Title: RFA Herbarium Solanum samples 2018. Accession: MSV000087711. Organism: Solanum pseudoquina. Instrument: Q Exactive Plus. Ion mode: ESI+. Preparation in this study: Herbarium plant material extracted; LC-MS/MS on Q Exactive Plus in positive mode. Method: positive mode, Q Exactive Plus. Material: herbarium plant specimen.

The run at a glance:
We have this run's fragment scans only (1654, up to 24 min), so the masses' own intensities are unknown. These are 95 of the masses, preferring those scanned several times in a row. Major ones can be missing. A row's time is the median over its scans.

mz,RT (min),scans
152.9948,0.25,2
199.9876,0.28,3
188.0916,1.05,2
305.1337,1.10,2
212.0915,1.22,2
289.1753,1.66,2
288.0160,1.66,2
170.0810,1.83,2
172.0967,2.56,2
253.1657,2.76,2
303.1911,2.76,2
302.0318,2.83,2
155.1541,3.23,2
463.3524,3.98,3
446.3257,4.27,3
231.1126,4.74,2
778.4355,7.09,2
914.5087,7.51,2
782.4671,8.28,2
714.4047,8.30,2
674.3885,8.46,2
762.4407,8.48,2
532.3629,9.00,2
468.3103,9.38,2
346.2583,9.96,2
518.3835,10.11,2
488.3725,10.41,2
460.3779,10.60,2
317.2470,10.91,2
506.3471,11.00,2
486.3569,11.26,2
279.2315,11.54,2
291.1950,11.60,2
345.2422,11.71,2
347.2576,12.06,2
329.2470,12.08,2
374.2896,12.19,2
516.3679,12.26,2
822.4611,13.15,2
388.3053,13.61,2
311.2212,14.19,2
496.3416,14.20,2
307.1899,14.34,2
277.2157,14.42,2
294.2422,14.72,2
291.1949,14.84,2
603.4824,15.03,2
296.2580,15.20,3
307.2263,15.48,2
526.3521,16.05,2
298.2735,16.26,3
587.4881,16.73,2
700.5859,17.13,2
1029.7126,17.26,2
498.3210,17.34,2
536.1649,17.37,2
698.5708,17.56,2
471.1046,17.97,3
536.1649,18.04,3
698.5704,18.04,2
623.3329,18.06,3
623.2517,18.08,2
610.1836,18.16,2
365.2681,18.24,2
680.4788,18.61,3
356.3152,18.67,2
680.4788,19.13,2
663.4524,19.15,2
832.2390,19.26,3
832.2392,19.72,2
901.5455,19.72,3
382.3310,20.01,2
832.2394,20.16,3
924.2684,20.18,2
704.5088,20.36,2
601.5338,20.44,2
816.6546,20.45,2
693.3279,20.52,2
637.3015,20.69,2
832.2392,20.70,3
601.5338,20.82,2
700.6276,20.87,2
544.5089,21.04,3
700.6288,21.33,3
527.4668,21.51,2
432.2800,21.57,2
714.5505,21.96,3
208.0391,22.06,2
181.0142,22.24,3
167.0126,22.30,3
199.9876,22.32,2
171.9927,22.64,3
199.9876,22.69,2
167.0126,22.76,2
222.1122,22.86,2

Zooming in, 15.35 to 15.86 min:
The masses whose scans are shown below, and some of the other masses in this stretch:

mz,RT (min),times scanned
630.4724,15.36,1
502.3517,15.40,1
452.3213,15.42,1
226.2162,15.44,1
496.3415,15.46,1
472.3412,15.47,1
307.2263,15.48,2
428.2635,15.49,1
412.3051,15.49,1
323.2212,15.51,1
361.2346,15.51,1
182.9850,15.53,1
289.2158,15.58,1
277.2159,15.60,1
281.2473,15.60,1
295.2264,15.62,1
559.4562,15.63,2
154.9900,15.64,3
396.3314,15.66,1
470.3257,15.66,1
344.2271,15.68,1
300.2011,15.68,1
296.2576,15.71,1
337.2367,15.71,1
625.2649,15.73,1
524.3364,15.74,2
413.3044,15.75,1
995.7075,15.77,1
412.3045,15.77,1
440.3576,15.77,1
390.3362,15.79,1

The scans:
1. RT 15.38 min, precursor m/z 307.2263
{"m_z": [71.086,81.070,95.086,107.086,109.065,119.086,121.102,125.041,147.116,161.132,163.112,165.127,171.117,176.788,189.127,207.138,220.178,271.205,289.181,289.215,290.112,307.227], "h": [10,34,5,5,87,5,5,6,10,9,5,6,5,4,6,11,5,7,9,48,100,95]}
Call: Ion formula C19H31O3+; adduct and structure open. Estimated probability 0.96.
Peaks: 307.227 C19H31O3+ (precursor) | 289.215 C19H29O2+ loss of H2O | 271.205 C19H27O+ loss of 2 H2O | 207.138 C13H19O2+ | 189.127 C13H17O+ | 165.127 C11H17O+ | 163.112 C11H15O+ | 161.132 C12H17+ | 147.116 C11H15+ | 121.102 C9H13+ | 119.086 C9H11+ | 109.065 C7H9O+ | 107.086 C8H11+ | 95.086 C7H11+ | 81.070 C6H9+ | 71.086 C5H11+

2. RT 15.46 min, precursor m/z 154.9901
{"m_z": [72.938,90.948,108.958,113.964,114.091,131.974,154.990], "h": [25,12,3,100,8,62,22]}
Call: Likely inorganic or metal-containing ion. Estimated probability 0.80.

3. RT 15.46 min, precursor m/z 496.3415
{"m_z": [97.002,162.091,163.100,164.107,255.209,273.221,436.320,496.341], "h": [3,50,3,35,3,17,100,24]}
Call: C31H46NO4+; most likely C31H45NO4 as [M+H]+. No structure assigned. Estimated probability 0.71.
Peaks: 496.341 C31H46NO4+ (precursor) | 436.320 C29H42NO2+ loss of C2H4O2 | 273.221 C19H29O+ | 164.107 C10H14NO+ | 162.091 C10H12NO+

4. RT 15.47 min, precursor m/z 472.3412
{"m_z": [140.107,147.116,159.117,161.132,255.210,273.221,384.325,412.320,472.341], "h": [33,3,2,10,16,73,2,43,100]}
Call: Ion formula C29H46NO4+; adduct and structure open. Estimated probability 1.00.
Peaks: 472.341 C29H46NO4+ (precursor) | 412.320 C27H42NO2+ loss of C2H4O2 | 273.221 C19H29O+ | 255.210 C19H27+ | 161.132 C12H17+ | 140.107 C8H14NO+

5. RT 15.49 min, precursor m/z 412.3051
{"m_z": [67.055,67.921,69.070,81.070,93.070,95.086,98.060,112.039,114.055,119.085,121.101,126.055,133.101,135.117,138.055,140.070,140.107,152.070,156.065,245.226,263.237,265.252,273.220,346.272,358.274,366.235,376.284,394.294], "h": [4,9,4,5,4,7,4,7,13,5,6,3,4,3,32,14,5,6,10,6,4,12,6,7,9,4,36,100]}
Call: Ion formula C23H42NO5+; adduct and structure open. Estimated probability 0.99.
Peaks: 394.294 C23H40NO4+ loss of H2O | 376.284 C23H38NO3+ loss of 2 H2O | 358.274 C23H36NO2+ loss of 3 H2O | 265.252 C18H33O+ | 263.237 C18H31O+ | 245.226 C18H29+ | 156.065 C7H10NO3+ | 152.070 C8H10NO2+ | 140.107 C8H14NO+ | 140.070 C7H10NO2+ | 138.055 C7H8NO2+ | 121.101 C9H13+ | 119.085 C9H11+ | 114.055 C5H8NO2+ | 112.039 C5H6NO2+ | 98.060 C5H8NO+ | 95.086 C7H11+ | 81.070 C6H9+ | 69.070 C5H9+ | 67.055 C5H7+

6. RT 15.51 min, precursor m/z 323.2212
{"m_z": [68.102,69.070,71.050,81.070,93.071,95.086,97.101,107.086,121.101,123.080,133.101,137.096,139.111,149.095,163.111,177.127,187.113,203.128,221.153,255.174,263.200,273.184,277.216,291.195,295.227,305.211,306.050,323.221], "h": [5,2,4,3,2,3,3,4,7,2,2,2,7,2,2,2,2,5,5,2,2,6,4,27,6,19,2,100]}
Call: Ion formula C19H31O4+; adduct and structure open. Estimated probability 0.97.
Peaks: 323.221 C19H31O4+ (precursor) | 305.211 C19H29O3+ loss of H2O | 295.227 C18H31O3+ loss of CO | 291.195 C18H27O3+ loss of CH4O | 277.216 C18H29O2+ loss of CH2O2 | 273.184 C18H25O2+ | 263.200 C17H27O2+ loss of C2H4O2 | 255.174 C18H23O+ | 221.153 C14H21O2+ | 203.128 C10H19O4+ | 177.127 C12H17O+ | 163.111 C11H15O+ | 149.095 C10H13O+ | 139.111 C9H15O+ | 137.096 C9H13O+ | 133.101 C10H13+ | 123.080 C8H11O+ | 121.101 C9H13+ | 107.086 C8H11+ | 97.101 C7H13+ | 95.086 C7H11+ | 93.071 C7H9+ | 81.070 C6H9+ | 71.050 C4H7O+ | 69.070 C5H9+

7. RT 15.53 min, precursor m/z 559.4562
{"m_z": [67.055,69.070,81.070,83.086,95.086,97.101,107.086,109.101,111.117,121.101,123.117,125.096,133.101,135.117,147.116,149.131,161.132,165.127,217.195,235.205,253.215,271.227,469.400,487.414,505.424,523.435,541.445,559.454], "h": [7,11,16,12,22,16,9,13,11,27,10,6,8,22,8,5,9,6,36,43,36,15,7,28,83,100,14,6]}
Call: C32H63O7+; most likely C32H62O7 as [M+H]+. No structure assigned. Estimated probability 0.98. Class: Fatty Acyls.
Ranked candidates for C32H62O7 [M+H]+: O=C(O)CCCCCCCCC(O)CCCCCCOC(=O)CCCCCCCCC(O)CCCCCCO, p=10% | O=C(O)CCCCCCCCC(CCCCCCO)OC(=O)CCCCCCCCC(O)CCCCCCO, p=6% | none of these, p=84%
Peaks: 559.454 C32H63O7+ (precursor) | 541.445 C32H61O6+ loss of H2O | 523.435 C32H59O5+ loss of 2 H2O | 505.424 C32H57O4+ loss of 3 H2O | 487.414 C32H55O3+ | 271.227 C16H31O3+ | 253.215 C16H29O2+ | 235.205 C16H27O+ | 217.195 C16H25+ | 165.127 C11H17O+ | 161.132 C12H17+ | 149.131 C11H17+ | 147.116 C11H15+ | 135.117 C10H15+ | 133.101 C10H13+ | 125.096 C8H13O+ | 123.117 C9H15+ | 121.101 C9H13+ | 111.117 C8H15+ | 109.101 C8H13+ | 107.086 C8H11+ | 97.101 C7H13+ | 95.086 C7H11+ | 83.086 C6H11+ | 81.070 C6H9+ | 69.070 C5H9+ | 67.055 C5H7+

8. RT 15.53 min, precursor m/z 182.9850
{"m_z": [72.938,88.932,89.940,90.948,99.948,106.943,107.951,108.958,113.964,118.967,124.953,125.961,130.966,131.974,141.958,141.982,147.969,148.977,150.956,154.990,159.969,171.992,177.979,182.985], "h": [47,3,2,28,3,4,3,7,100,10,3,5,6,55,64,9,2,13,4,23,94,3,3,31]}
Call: Likely inorganic or metal-containing ion. Estimated probability 0.80.

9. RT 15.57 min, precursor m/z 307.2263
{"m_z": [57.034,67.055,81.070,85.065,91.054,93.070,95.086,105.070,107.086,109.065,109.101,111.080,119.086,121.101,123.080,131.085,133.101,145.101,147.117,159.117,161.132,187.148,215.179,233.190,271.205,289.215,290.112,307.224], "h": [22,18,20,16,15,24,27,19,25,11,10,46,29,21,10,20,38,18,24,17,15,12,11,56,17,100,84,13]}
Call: Ion formula C19H31O3+; adduct and structure open. Estimated probability 1.00.
Peaks: 307.224 C19H31O3+ (precursor) | 289.215 C19H29O2+ loss of H2O | 271.205 C19H27O+ loss of 2 H2O | 233.190 C16H25O+ loss of C3H6O2 | 215.179 C16H23+ loss of C3H8O3 | 187.148 C14H19+ | 161.132 C12H17+ | 159.117 C12H15+ | 147.117 C11H15+ | 145.101 C11H13+ | 133.101 C10H13+ | 131.085 C10H11+ | 123.080 C8H11O+ | 121.101 C9H13+ | 119.086 C9H11+ | 111.080 C7H11O+ | 109.101 C8H13+ | 109.065 C7H9O+ | 107.086 C8H11+ | 105.070 C8H9+ | 95.086 C7H11+ | 93.070 C7H9+ | 91.054 C7H7+ | 85.065 C5H9O+ | 81.070 C6H9+ | 67.055 C5H7+ | 57.034 C3H5O+

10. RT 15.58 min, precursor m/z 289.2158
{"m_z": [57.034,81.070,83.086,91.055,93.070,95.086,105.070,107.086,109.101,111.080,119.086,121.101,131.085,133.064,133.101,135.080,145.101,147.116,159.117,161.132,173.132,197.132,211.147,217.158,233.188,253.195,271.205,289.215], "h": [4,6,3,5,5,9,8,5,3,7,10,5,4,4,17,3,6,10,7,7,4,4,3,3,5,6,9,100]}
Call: Ion formula C19H29O2+; adduct and structure open. Estimated probability 1.00.
Peaks: 289.215 C19H29O2+ (precursor) | 271.205 C19H27O+ loss of H2O | 253.195 C19H25+ loss of 2 H2O | 217.158 C15H21O+ loss of C4H8O | 211.147 C16H19+ | 173.132 C13H17+ | 161.132 C12H17+ | 159.117 C12H15+ | 147.116 C11H15+ | 145.101 C11H13+ | 135.080 C9H11O+ | 133.101 C10H13+ | 133.064 C9H9O+ | 131.085 C10H11+ | 121.101 C9H13+ | 119.086 C9H11+ | 111.080 C7H11O+ | 109.101 C8H13+ | 107.086 C8H11+ | 105.070 C8H9+ | 95.086 C7H11+ | 93.070 C7H9+ | 91.055 C7H7+ | 83.086 C6H11+ | 81.070 C6H9+ | 57.034 C3H5O+

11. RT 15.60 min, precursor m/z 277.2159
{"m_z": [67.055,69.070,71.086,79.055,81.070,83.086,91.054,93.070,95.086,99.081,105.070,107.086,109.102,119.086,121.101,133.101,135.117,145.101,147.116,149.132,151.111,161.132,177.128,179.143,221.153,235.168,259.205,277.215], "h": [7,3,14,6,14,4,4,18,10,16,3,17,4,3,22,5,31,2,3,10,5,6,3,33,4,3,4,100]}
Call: Ion formula C18H29O2+; adduct and structure open. Estimated probability 1.00.
Peaks: 277.215 C18H29O2+ (precursor) | 259.205 C18H27O+ loss of H2O | 221.153 C14H21O2+ loss of C4H8 | 179.143 C12H19O+ loss of C6H10O | 177.128 C12H17O+ | 161.132 C12H17+ | 151.111 C10H15O+ | 149.132 C11H17+ | 147.116 C11H15+ | 145.101 C11H13+ | 135.117 C10H15+ | 133.101 C10H13+ | 121.101 C9H13+ | 119.086 C9H11+ | 109.102 C8H13+ | 107.086 C8H11+ | 105.070 C8H9+ | 99.081 C6H11O+ | 95.086 C7H11+ | 93.070 C7H9+ | 91.054 C7H7+ | 83.086 C6H11+ | 81.070 C6H9+ | 79.055 C6H7+ | 71.086 C5H11+ | 69.070 C5H9+ | 67.055 C5H7+

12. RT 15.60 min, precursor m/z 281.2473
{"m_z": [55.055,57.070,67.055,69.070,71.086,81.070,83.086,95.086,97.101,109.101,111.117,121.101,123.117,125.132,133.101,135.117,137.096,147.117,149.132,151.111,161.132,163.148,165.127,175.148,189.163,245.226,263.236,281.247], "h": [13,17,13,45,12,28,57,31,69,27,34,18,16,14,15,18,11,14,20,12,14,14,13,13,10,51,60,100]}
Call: C18H33O2+; most likely C18H32O2 as [M+H]+. No structure assigned. Estimated probability 0.82.
Peaks: 281.247 C18H33O2+ (precursor) | 263.236 C18H31O+ loss of H2O | 245.226 C18H29+ loss of 2 H2O | 165.127 C11H17O+ | 163.148 C12H19+ | 151.111 C10H15O+ | 149.132 C11H17+ | 147.117 C11H15+ | 137.096 C9H13O+ | 135.117 C10H15+ | 133.101 C10H13+ | 125.132 C9H17+ | 123.117 C9H15+ | 121.101 C9H13+ | 111.117 C8H15+ | 109.101 C8H13+ | 97.101 C7H13+ | 95.086 C7H11+ | 83.086 C6H11+ | 81.070 C6H9+ | 71.086 C5H11+ | 69.070 C5H9+ | 67.055 C5H7+ | 57.070 C4H9+ | 55.055 C4H7+

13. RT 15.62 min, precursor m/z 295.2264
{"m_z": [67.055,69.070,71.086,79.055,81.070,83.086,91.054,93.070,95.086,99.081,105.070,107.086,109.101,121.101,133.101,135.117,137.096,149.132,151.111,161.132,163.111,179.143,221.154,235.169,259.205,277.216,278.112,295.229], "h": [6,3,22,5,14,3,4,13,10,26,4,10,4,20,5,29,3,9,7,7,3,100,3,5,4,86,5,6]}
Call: C18H31O3+; most likely C18H30O3 as [M+H]+. No structure assigned. Estimated probability 0.92.
Peaks: 295.229 C18H31O3+ (precursor) | 277.216 C18H29O2+ loss of H2O | 235.169 C15H23O2+ loss of C3H8O | 179.143 C12H19O+ | 161.132 C12H17+ | 151.111 C10H15O+ | 149.132 C11H17+ | 135.117 C10H15+ | 133.101 C10H13+ | 121.101 C9H13+ | 107.086 C8H11+ | 99.081 C6H11O+ | 95.086 C7H11+ | 93.070 C7H9+ | 91.054 C7H7+ | 81.070 C6H9+ | 79.055 C6H7+ | 71.086 C5H11+ | 67.055 C5H7+

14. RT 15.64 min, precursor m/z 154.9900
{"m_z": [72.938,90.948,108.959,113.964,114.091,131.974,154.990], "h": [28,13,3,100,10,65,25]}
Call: Likely inorganic or metal-containing ion. Estimated probability 0.80.

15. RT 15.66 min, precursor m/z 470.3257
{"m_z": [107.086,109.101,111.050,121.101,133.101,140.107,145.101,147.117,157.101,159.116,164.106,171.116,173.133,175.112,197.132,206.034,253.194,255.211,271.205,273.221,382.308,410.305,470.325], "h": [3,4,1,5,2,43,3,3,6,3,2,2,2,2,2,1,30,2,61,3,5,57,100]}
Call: Ion formula C29H44NO4+; adduct and structure open. Estimated probability 1.00.
Peaks: 470.325 C29H44NO4+ (precursor) | 410.305 C27H40NO2+ loss of C2H4O2 | 273.221 C19H29O+ | 271.205 C19H27O+ | 253.194 C19H25+ | 175.112 C12H15O+ | 159.116 C12H15+ | 157.101 C12H13+ | 147.117 C11H15+ | 145.101 C11H13+ | 140.107 C8H14NO+ | 121.101 C9H13+ | 109.101 C8H13+ | 107.086 C8H11+

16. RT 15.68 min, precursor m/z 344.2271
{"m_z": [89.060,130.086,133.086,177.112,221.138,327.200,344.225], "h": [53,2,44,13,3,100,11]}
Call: Best structure, with high confidence: heptaethylene glycol, OCCOCCOCCOCCOCCOCCOCCO (C14H30O8, [M+NH4]+). Estimated probability 0.94. Class: Organooxygen compounds.
Ranked candidates for C14H30O8 [M+NH4]+: heptaethylene glycol, OCCOCCOCCOCCOCCOCCOCCO, p=94% | none of these, p=6%
Peaks: 344.225 C14H34NO8+ (precursor) | 327.200 C14H31O8+ loss of NH3 | 177.112 C8H17O4+ (piece *CCOCCOCCOCCO) | 133.086 C6H13O3+ (piece *CCOCCOCCO) | 89.060 C4H9O2+ (piece *CCOCCO)

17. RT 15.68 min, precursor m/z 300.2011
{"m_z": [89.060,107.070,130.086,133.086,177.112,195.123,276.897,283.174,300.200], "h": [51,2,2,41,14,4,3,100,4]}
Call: Best structure, with high confidence: Hexaethylene glycol, OCCOCCOCCOCCOCCOCCO (C12H26O7, [M+NH4]+). Estimated probability 0.93.
Ranked candidates for C12H26O7 [M+NH4]+: Hexaethylene glycol, OCCOCCOCCOCCOCCOCCO, p=93% | none of these, p=7%
Peaks: 300.200 C12H30NO7+ (precursor) | 283.174 C12H27O7+ loss of NH3 | 133.086 C6H13O3+ (piece *CCOCCOCCO) | 89.060 C4H9O2+ (piece *CCOCCO)

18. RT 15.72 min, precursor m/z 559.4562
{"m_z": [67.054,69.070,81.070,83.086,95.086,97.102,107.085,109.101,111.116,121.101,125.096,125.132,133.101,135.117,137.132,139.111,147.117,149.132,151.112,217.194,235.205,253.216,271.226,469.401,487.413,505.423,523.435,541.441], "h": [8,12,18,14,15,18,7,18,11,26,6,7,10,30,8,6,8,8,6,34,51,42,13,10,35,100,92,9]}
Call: C32H63O7+; most likely C32H62O7 as [M+H]+. No structure assigned. Estimated probability 0.98.
Ranked candidates for C32H62O7 [M+H]+: O=C(O)CCCCCCCCC(O)CCCCCCOC(=O)CCCCCCCCC(O)CCCCCCO, p=10% | O=C(O)CCCCCCCCC(CCCCCCO)OC(=O)CCCCCCCCC(O)CCCCCCO, p=6% | none of these, p=84%
Peaks: 523.435 C32H59O5+ loss of 2 H2O | 505.423 C32H57O4+ loss of 3 H2O | 487.413 C32H55O3+ | 271.226 C16H31O3+ | 253.216 C16H29O2+ | 235.205 C16H27O+ | 217.194 C16H25+ | 151.112 C10H15O+ | 149.132 C11H17+ | 147.117 C11H15+ | 139.111 C9H15O+ | 137.132 C10H17+ | 135.117 C10H15+ | 133.101 C10H13+ | 125.132 C9H17+ | 125.096 C8H13O+ | 121.101 C9H13+ | 111.116 C8H15+ | 109.101 C8H13+ | 107.085 C8H11+ | 97.102 C7H13+ | 95.086 C7H11+ | 83.086 C6H11+ | 81.070 C6H9+ | 69.070 C5H9+ | 67.054 C5H7+

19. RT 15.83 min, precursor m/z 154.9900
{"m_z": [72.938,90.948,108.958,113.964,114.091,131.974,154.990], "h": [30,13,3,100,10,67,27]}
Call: Likely inorganic or metal-containing ion. Estimated probability 0.80.

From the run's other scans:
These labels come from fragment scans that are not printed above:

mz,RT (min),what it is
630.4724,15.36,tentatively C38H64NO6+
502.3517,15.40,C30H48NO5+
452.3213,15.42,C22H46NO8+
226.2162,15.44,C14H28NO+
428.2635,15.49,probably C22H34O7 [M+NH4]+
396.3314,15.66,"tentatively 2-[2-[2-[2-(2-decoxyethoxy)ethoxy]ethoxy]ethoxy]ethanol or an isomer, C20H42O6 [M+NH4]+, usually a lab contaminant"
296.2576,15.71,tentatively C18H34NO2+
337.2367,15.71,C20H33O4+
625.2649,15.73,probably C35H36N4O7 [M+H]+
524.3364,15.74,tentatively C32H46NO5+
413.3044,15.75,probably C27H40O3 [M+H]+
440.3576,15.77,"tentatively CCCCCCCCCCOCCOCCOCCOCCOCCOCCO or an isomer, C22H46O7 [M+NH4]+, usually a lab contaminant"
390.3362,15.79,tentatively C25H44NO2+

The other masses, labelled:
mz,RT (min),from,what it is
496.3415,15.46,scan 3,probably C31H45NO4 [M+H]+
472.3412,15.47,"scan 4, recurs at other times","C29H46NO4+ (perhaps background, or a peak's tail)"
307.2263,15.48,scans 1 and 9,C19H31O3+
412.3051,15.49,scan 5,C23H42NO5+
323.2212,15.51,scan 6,C19H31O4+
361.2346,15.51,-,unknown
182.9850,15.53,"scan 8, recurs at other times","probably an inorganic or metal-containing ion (perhaps background, or a peak's tail)"
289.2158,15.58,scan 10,C19H29O2+
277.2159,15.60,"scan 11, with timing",probably [M+H-H2O]+ of the molecule that gives 295.2264 (C18H30O3)
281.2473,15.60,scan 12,probably C18H32O2 [M+H]+
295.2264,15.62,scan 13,probably C18H30O3 [M+H]+
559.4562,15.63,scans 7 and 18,probably C32H62O7 [M+H]+
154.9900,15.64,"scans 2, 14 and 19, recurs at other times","probably an inorganic or metal-containing ion (perhaps background, or a peak's tail)"
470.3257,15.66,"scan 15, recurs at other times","C29H44NO4+ (perhaps background, or a peak's tail)"
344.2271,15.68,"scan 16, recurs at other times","heptaethylene glycol, C14H30O8 [M+NH4]+, usually a lab contaminant (perhaps background, or a peak's tail)"
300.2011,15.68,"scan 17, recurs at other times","Hexaethylene glycol, C12H26O7 [M+NH4]+, usually a lab contaminant (perhaps background, or a peak's tail)"
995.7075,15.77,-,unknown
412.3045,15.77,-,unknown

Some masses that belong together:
- At 15.62 min, 2 masses probably come from one molecule, C18H30O3: 295.2264 [M+H]+ and 277.2159 [M+H-H2O]+.